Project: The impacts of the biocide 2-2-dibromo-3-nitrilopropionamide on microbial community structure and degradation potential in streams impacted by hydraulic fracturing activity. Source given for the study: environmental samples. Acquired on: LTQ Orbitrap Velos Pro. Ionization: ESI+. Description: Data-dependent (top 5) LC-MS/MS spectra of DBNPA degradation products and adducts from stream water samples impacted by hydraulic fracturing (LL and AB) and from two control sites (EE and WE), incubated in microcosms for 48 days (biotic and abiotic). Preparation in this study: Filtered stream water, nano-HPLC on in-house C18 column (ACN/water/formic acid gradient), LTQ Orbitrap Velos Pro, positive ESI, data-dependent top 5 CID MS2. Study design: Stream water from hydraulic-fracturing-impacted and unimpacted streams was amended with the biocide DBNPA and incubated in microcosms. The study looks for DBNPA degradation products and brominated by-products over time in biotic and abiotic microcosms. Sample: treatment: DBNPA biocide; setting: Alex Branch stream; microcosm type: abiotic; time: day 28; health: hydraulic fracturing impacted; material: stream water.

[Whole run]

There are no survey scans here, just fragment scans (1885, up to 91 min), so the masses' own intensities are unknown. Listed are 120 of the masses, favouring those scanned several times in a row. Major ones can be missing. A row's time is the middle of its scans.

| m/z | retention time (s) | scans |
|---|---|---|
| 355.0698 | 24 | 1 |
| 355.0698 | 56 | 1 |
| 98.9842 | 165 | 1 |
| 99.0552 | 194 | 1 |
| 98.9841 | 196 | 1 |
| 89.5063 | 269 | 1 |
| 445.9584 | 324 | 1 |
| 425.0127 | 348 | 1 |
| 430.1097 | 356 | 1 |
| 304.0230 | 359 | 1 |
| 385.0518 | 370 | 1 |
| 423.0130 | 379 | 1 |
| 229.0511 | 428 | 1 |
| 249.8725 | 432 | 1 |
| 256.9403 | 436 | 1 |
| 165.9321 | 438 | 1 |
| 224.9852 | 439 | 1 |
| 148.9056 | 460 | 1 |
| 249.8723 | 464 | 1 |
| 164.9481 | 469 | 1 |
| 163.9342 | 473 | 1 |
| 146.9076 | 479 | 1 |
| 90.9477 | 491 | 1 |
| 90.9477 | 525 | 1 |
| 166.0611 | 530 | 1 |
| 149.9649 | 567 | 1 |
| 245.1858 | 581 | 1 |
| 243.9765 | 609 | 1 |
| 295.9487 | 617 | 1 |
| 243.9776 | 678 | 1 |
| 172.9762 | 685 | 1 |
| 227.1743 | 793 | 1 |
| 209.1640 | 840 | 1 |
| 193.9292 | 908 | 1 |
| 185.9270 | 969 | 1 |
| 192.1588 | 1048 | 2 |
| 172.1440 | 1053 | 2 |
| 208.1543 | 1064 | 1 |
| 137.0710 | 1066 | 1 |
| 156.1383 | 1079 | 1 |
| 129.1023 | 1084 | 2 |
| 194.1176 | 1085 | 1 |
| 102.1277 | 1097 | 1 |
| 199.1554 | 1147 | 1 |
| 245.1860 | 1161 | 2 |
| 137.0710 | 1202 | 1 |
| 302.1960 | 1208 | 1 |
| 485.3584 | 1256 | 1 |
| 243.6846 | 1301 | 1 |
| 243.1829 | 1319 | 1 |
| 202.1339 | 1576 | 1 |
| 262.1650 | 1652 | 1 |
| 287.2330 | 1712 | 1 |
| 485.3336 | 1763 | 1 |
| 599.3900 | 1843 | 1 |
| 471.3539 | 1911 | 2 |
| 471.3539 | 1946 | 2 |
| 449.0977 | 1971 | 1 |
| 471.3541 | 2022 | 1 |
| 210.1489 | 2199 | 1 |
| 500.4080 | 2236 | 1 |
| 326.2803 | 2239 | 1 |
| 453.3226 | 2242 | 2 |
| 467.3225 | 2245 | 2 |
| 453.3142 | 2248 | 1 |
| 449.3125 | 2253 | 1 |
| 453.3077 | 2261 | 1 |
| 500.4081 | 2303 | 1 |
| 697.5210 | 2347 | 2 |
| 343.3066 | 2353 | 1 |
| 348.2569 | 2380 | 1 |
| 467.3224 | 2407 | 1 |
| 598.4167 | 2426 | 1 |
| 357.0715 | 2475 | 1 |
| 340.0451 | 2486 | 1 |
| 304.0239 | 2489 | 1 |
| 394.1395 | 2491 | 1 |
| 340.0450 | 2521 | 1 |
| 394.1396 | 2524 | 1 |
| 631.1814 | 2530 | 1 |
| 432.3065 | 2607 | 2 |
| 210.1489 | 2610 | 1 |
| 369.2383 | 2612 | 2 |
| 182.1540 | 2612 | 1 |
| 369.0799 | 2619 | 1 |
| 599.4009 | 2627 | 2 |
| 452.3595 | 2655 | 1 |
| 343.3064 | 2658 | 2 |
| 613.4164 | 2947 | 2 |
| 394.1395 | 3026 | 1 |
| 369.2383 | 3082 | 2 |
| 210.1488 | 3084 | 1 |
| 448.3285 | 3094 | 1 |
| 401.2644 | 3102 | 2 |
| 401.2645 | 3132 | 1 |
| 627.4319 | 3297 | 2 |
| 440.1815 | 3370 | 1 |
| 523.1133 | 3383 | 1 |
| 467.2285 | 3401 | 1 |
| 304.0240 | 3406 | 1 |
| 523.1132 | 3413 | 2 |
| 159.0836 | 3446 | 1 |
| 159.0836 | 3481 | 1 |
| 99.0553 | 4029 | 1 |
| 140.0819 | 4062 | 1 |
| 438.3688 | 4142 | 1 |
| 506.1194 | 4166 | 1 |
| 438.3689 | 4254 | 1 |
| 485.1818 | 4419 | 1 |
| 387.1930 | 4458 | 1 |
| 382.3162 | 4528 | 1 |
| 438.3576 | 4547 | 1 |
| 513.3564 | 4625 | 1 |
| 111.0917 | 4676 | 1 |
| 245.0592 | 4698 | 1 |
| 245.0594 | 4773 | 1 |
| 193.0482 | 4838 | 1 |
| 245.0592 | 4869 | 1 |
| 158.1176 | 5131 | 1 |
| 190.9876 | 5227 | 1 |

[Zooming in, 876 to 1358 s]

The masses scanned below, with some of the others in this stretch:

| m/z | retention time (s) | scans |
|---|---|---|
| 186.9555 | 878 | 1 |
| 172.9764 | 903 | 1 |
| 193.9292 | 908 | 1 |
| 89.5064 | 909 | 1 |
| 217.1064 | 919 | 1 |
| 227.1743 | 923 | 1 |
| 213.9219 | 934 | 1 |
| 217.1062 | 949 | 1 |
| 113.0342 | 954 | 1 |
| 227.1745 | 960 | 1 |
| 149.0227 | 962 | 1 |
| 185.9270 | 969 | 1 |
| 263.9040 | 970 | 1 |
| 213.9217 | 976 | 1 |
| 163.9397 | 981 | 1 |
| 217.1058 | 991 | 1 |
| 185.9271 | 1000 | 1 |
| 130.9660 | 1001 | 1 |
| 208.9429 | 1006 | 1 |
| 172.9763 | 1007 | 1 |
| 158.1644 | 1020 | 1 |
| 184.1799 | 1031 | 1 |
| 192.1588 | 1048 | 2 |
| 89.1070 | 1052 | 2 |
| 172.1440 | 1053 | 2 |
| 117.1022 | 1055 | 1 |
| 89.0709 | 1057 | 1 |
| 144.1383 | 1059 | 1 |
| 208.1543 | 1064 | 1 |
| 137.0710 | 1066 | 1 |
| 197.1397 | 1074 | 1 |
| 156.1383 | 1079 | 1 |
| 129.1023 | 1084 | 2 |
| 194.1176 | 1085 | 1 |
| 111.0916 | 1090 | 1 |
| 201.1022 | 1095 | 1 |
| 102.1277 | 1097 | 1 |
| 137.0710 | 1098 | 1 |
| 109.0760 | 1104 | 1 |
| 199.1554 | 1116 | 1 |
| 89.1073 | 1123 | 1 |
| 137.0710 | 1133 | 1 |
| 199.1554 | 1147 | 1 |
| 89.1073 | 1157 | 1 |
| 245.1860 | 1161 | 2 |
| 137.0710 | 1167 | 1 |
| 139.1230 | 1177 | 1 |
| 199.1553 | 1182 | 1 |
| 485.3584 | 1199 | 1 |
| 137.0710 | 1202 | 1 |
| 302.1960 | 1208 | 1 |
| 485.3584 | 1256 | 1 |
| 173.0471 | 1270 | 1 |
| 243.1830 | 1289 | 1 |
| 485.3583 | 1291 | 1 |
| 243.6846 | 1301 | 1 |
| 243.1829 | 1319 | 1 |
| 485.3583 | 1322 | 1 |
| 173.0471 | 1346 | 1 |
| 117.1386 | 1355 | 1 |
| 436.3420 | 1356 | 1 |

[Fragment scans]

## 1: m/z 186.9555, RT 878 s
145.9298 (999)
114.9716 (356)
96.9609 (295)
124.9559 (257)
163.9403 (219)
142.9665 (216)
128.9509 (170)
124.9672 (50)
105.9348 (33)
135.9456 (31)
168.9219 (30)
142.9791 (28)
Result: Likely inorganic or metal-containing ion. Estimated probability 0.80.

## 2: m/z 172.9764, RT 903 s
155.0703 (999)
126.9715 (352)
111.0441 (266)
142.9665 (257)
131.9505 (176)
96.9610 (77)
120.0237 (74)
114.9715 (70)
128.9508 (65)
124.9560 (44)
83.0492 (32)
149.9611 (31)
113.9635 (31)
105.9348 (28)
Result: Likely iron adduct ion: FeC4H7NO3+. Estimated probability 0.94.

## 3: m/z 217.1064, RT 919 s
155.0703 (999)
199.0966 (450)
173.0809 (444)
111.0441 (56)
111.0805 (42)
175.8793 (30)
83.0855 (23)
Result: Tentative composition C10H17O5+. The call may need more than this one scan. Estimated probability 0.78.
Candidates, with the chance of each: bis(2-hydroxyethyl) hexanedioate, O=C(CCCCC(=O)OCCO)OCCO as [M+H-H2O]+ 0.10; Lactone G (AA-DEG), O=C1CCCCC(=O)OCCOCCO1 as [M+H]+ 0.10; 6-[2-(2-hydroxyethoxy)ethoxy]-6-oxohexanoic acid, O=C(O)CCCCC(=O)OCCOCCO as [M+H-H2O]+ 0.07; not listed 0.73
Peaks: 199.0966 C10H15O4+ (H2O lost); 173.0809 C8H13O4+ (C2H4O lost); 155.0703 C8H11O3+ (C2H6O2 lost); 111.0805 C7H11O+; 111.0441 C6H7O2+

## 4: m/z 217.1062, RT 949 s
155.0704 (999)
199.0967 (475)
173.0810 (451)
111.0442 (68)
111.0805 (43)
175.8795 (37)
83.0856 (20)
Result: Tentative composition C10H17O5+. The call may need more than this one scan. Estimated probability 0.74.
Candidates, with the chance of each: bis(2-hydroxyethyl) hexanedioate, O=C(CCCCC(=O)OCCO)OCCO as [M+H-H2O]+ 0.09; Lactone G (AA-DEG), O=C1CCCCC(=O)OCCOCCO1 as [M+H]+ 0.09; 6-[2-(2-hydroxyethoxy)ethoxy]-6-oxohexanoic acid, O=C(O)CCCCC(=O)OCCOCCO as [M+H-H2O]+ 0.06; not listed 0.76
Peaks: 199.0967 C10H15O4+ (H2O lost); 173.0810 C8H13O4+ (C2H4O lost); 155.0704 C8H11O3+ (C2H6O2 lost); 111.0805 C7H11O+; 111.0442 C6H7O2+

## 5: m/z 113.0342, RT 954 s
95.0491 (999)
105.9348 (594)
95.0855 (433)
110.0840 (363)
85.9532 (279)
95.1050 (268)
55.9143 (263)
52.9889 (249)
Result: Ion C4H5N2O2+, likely [M+H]+ of C4H4N2O2; structure open. Some main peaks are unassigned, so the spectrum may be mixed.

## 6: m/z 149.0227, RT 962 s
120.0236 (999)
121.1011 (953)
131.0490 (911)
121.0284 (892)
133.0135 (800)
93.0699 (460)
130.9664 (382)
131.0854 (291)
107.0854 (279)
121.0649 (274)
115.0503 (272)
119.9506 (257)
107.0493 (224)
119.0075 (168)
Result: Tentative composition C8H5O3+. The call may need more than this one scan. Some main peaks are unassigned, so the spectrum may be mixed.

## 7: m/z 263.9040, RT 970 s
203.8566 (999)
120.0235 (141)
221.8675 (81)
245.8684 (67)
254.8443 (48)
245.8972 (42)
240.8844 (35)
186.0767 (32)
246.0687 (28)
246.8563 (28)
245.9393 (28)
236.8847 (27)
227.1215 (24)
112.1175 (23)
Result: Likely inorganic or metal-containing ion. Estimated probability 0.80.

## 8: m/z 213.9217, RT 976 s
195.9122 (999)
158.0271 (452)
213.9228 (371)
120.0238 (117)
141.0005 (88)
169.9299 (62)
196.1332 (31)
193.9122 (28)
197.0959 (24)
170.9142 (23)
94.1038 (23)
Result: Ion C5H3Cl3NO2+, likely [M+H]+ of C5H2Cl3NO2; structure open. Estimated probability 0.87.
Candidates for C5H2Cl3NO2 [M+H]+, with the chance of each: 3,4,5-trichloro-1H-pyrrole-2-carboxylic acid, O=C(O)c1[nH]c(Cl)c(Cl)c1Cl 0.47; 1,4,5-trichloropyrrole-2-carboxylic acid, O=C(O)c1cc(Cl)c(Cl)n1Cl 0.04; O=C(O)c1c(Cl)[nH]c(Cl)c1Cl (in silico) 0.03; not listed 0.46
Peaks: 213.9228 C5H3Cl3NO2+ precursor; 195.9122 C5HCl3NO+ (H2O lost)

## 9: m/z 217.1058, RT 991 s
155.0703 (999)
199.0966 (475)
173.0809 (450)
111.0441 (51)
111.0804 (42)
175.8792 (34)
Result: Tentative composition C10H17O5+. The call may need more than this one scan. Estimated probability 0.68.
Candidates, with the chance of each: bis(2-hydroxyethyl) hexanedioate, O=C(CCCCC(=O)OCCO)OCCO as [M+H-H2O]+ 0.09; Lactone G (AA-DEG), O=C1CCCCC(=O)OCCOCCO1 as [M+H]+ 0.09; 6-[2-(2-hydroxyethoxy)ethoxy]-6-oxohexanoic acid, O=C(O)CCCCC(=O)OCCOCCO as [M+H-H2O]+ 0.06; not listed 0.76
Peaks: 199.0966 C10H15O4+ (H2O lost); 173.0809 C8H13O4+ (C2H4O lost); 155.0703 C8H11O3+ (C2H6O2 lost); 111.0804 C7H11O+; 111.0441 C6H7O2+

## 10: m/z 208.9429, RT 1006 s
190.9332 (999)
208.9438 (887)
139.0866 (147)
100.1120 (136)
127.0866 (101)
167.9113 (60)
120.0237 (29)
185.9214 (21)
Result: Mass differences fit H2O to 190.9332. No formula scored well. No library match.

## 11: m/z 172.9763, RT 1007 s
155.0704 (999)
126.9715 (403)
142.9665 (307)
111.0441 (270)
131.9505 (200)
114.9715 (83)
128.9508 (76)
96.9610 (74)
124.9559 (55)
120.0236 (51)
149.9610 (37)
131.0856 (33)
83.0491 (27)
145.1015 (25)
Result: Likely iron adduct ion: FeC4H7NO3+. Estimated probability 0.94.

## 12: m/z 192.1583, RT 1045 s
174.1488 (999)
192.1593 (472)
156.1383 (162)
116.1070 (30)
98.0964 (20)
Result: [M+H]+ of C9H21NO3; a weak lead is Triisopropanolamine, CC(O)CN(CC(C)O)CC(C)O or something close to it. Estimated probability 0.61.
Candidates for C9H21NO3 [M+H]+, with the chance of each: Triisopropanolamine, CC(O)CN(CC(C)O)CC(C)O 0.26; not listed 0.74
Peaks: 192.1593 C9H22NO3+ precursor; 174.1488 C9H20NO2+ (H2O lost); 156.1383 C9H18NO+ (2 H2O lost)

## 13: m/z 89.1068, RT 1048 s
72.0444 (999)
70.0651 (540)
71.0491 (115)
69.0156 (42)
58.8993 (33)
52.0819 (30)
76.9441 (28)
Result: No formula scored well. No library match.

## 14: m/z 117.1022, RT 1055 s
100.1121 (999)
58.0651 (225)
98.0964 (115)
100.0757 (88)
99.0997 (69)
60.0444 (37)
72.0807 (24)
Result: Ion C5H13N2O+, likely [M+H]+ of C5H12N2O; structure open. Some main peaks are unassigned, so the spectrum may be mixed.

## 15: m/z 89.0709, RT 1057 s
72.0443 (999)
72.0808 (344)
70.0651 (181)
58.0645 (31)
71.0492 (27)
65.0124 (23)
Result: Ion C3H9N2O+, likely [M+H]+ of C3H8N2O; structure open. Estimated probability 0.84.
Candidates for C3H8N2O [M+H]+, with the chance of each: 1,1-Dimethylurea, CN(C)C(N)=O 0.08; beta-alaninamide, NCCC(N)=O 0.06; alaninamide, CC(N)C(N)=O 0.04; not listed 0.82
Peaks: 72.0443 C3H6NO+ (NH3 lost)

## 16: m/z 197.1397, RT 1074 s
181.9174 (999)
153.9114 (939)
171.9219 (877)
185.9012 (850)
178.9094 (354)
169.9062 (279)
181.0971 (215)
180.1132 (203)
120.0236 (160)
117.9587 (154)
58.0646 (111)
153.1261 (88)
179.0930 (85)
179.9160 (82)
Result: Mass differences fit NH3 to 180.1132. No formula scored well. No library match.

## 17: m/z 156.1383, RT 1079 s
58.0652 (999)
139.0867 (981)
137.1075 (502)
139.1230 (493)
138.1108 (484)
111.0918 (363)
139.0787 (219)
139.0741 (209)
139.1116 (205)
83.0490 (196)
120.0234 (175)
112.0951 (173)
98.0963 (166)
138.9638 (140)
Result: [M+H]+ of C9H17NO; best candidate, uncertain: Triacetonamine, CC1(C)CC(=O)CC(C)(C)N1. Some main peaks are unassigned, so the spectrum may be mixed.

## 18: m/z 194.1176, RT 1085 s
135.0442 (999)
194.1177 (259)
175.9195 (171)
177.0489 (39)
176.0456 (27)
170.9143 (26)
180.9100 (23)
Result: Tentative composition C11H16NO2+. Estimated probability 0.82.
Peaks: 194.1177 C11H16NO2+ precursor; 135.0442 C8H7O2+ (C3H9N lost)

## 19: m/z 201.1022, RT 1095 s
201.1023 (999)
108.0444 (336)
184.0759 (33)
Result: [M+H]+ of C12H12N2O; a weak lead is 4,4`-Oxydianiline, Nc1ccc(Oc2ccc(N)cc2)cc1 or something close to it. Estimated probability 0.63. Likely class: Benzene and substituted derivatives.
Candidates for C12H12N2O [M+H]+, with the chance of each: 4,4`-Oxydianiline, Nc1ccc(Oc2ccc(N)cc2)cc1 0.30; not listed 0.70
Peaks: 201.1023 C12H13N2O+ precursor; 184.0759 C12H10NO+ (NH3 lost); 108.0444 C6H6NO+ (C6H7N lost)

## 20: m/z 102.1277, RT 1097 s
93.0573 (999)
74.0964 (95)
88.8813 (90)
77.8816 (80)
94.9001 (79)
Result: Ion formula C6H16N+; adduct and structure open. Some main peaks are unassigned, so the spectrum may be mixed.

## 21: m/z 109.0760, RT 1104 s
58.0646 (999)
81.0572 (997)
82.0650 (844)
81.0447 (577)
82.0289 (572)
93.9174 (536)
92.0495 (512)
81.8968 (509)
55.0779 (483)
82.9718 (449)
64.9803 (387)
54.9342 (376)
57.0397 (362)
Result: Ion C6H9N2+, likely [M+H]+ of C6H8N2; structure open.

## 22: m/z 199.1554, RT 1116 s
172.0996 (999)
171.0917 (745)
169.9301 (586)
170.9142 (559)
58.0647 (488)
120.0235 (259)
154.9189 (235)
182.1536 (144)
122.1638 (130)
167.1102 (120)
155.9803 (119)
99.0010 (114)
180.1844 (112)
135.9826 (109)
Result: No formula scored well. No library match.

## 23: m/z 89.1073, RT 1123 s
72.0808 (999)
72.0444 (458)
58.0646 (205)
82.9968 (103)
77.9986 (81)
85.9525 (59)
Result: [M+H]+ of C4H12N2; best candidate, uncertain: Putrescine, NCCCCN. Estimated probability 0.59.
Candidates for C4H12N2 [M+H]+, with the chance of each: Putrescine, NCCCCN 0.59; not listed 0.41
Peaks: 72.0808 C4H10N+ (NH3 lost); 58.0646 C3H8N+ (CH5N lost)

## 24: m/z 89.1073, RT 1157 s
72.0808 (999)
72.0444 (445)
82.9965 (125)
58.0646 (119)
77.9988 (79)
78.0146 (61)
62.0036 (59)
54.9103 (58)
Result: [M+H]+ of C4H12N2; best candidate, uncertain: Putrescine, NCCCCN. Estimated probability 0.59. Likely class: Organonitrogen compounds.
Candidates for C4H12N2 [M+H]+, with the chance of each: Putrescine, NCCCCN 0.59; not listed 0.41
Peaks: 72.0808 C4H10N+ (NH3 lost); 58.0646 C3H8N+ (CH5N lost)

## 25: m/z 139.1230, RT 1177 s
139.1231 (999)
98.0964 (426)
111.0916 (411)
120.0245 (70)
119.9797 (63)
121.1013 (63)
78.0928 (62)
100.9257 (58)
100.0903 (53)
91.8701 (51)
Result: Ion formula C8H15N2+; adduct and structure open. Estimated probability 0.97.
Peaks: 139.1231 C8H15N2+ precursor; 111.0916 C6H11N2+ (C2H4 lost); 98.0964 C6H12N+ (C2H3N lost)

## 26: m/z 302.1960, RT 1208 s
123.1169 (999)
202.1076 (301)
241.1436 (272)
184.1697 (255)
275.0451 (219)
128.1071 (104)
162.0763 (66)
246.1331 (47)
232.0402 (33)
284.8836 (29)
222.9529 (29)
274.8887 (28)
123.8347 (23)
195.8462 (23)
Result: Ion C15H28NO5+, likely [M+H]+ of C15H27NO5; structure open. Estimated probability 0.90.
Candidates for C15H27NO5 [M+H]+, with the chance of each: CC1(C)CC(OC(=O)CCC(=O)O)CC(C)(C)N1CCO 0.15; CC1(C)CC(O)CC(C)(C)N1CCOC(=O)CCC(=O)O 0.08; CCON1C(C)(C)CC(OC(=O)CCC(=O)O)CC1(C)C 0.04; CC(O)N1C(C)(C)CC(OC(=O)CCC(=O)O)CC1(C)C 0.04; not listed 0.69
Peaks: 246.1331 C11H20NO5+ (C4H8 lost); 241.1436 C13H21O4+ (C2H7NO lost); 202.1076 C9H16NO4+; 184.1697 C11H22NO+; 162.0763 C6H12NO4+; 128.1071 C7H14NO+; 123.1169 C9H15+

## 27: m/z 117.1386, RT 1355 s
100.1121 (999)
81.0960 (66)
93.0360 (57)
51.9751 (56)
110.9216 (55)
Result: Ion C6H17N2+, likely [M+H]+ of C6H16N2; structure open. Estimated probability 0.99.
Candidates for C6H16N2 [M+H]+, with the chance of each: 1,6-Hexanediamine, NCCCCCCN 0.32; 2-ethylbutane-1,3-diamine, CCC(CN)C(C)N 0.04; N',N'-diethylethane-1,2-diamine, CCN(CC)CCN 0.04; not listed 0.60
Peaks: 100.1121 C6H14N+ (NH3 lost)

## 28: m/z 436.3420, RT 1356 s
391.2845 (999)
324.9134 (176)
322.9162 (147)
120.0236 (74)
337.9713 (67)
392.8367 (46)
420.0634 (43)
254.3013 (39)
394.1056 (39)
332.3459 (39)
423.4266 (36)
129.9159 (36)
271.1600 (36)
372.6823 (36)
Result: Tentative composition C26H46NO4+. Estimated probability 0.62.
Peaks: 391.2845 C24H39O4+ (C2H7N lost)

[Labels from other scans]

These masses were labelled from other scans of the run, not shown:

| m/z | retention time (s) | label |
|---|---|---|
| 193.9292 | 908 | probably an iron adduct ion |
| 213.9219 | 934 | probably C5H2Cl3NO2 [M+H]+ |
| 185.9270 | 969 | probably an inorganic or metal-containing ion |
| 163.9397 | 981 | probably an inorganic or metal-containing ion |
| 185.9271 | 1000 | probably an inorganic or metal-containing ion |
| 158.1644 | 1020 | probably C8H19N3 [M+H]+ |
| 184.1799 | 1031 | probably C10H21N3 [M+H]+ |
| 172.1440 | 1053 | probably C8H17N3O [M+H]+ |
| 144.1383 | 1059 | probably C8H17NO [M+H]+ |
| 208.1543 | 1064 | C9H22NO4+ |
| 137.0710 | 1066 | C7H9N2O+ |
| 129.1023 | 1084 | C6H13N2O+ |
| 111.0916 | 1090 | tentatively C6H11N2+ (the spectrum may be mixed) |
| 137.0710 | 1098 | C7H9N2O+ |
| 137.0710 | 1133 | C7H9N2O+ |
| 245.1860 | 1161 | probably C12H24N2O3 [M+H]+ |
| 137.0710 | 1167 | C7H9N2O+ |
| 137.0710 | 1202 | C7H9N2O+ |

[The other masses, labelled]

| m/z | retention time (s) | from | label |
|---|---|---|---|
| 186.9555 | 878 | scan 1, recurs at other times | probably an inorganic or metal-containing ion (perhaps background, or a peak's tail) |
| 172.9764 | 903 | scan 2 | probably an iron adduct ion |
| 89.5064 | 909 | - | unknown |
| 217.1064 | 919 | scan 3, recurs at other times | tentatively C10H17O5+ (perhaps background, or a peak's tail) |
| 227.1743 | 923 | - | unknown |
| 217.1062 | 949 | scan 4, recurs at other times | tentatively C10H17O5+ (perhaps background, or a peak's tail) |
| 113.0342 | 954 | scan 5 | probably C4H4N2O2 [M+H]+ (the spectrum may be mixed) |
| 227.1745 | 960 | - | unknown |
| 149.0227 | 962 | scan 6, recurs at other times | tentatively C8H5O3+ (the spectrum may be mixed) (perhaps background, or a peak's tail) |
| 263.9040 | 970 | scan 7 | probably an inorganic or metal-containing ion |
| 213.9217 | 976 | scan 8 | probably C5H2Cl3NO2 [M+H]+ |
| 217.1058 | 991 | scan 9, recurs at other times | tentatively C10H17O5+ (perhaps background, or a peak's tail) |
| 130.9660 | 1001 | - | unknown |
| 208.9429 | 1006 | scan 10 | unknown |
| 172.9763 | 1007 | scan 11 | probably an iron adduct ion |
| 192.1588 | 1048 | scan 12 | tentatively Triisopropanolamine or an isomer, C9H21NO3 [M+H]+, usually a lab contaminant |
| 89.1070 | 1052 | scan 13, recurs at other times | unknown (perhaps background, or a peak's tail) |
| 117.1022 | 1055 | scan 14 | probably C5H12N2O [M+H]+ (the spectrum may be mixed) |
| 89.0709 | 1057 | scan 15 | probably C3H8N2O [M+H]+ |
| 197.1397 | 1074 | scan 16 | unknown |
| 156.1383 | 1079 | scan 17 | tentatively Triacetonamine, C9H17NO [M+H]+ (the spectrum may be mixed), usually a lab contaminant |
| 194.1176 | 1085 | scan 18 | tentatively C11H16NO2+ |
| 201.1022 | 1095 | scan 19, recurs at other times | tentatively 4,4`-Oxydianiline or an isomer, C12H12N2O [M+H]+, usually a lab contaminant (perhaps background, or a peak's tail) |
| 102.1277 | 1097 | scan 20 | probably C6H16N+ (the spectrum may be mixed) |
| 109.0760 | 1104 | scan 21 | probably C6H8N2 [M+H]+ |
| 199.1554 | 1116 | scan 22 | unknown |
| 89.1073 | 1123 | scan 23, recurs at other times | tentatively Putrescine, C4H12N2 [M+H]+ (perhaps background, or a peak's tail) |
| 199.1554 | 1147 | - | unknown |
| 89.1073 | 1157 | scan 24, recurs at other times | tentatively Putrescine, C4H12N2 [M+H]+ (perhaps background, or a peak's tail) |
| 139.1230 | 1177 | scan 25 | C8H15N2+ |
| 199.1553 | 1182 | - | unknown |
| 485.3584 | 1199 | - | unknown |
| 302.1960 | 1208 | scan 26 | probably C15H27NO5 [M+H]+ |
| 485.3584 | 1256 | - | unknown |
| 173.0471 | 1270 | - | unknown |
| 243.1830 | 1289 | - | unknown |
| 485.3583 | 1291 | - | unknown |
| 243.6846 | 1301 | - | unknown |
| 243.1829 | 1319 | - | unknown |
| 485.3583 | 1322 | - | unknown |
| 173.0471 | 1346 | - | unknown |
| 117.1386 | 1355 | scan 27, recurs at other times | probably C6H16N2 [M+H]+ (perhaps background, or a peak's tail) |
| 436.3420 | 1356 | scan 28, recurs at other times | tentatively C26H46NO4+ (perhaps background, or a peak's tail) |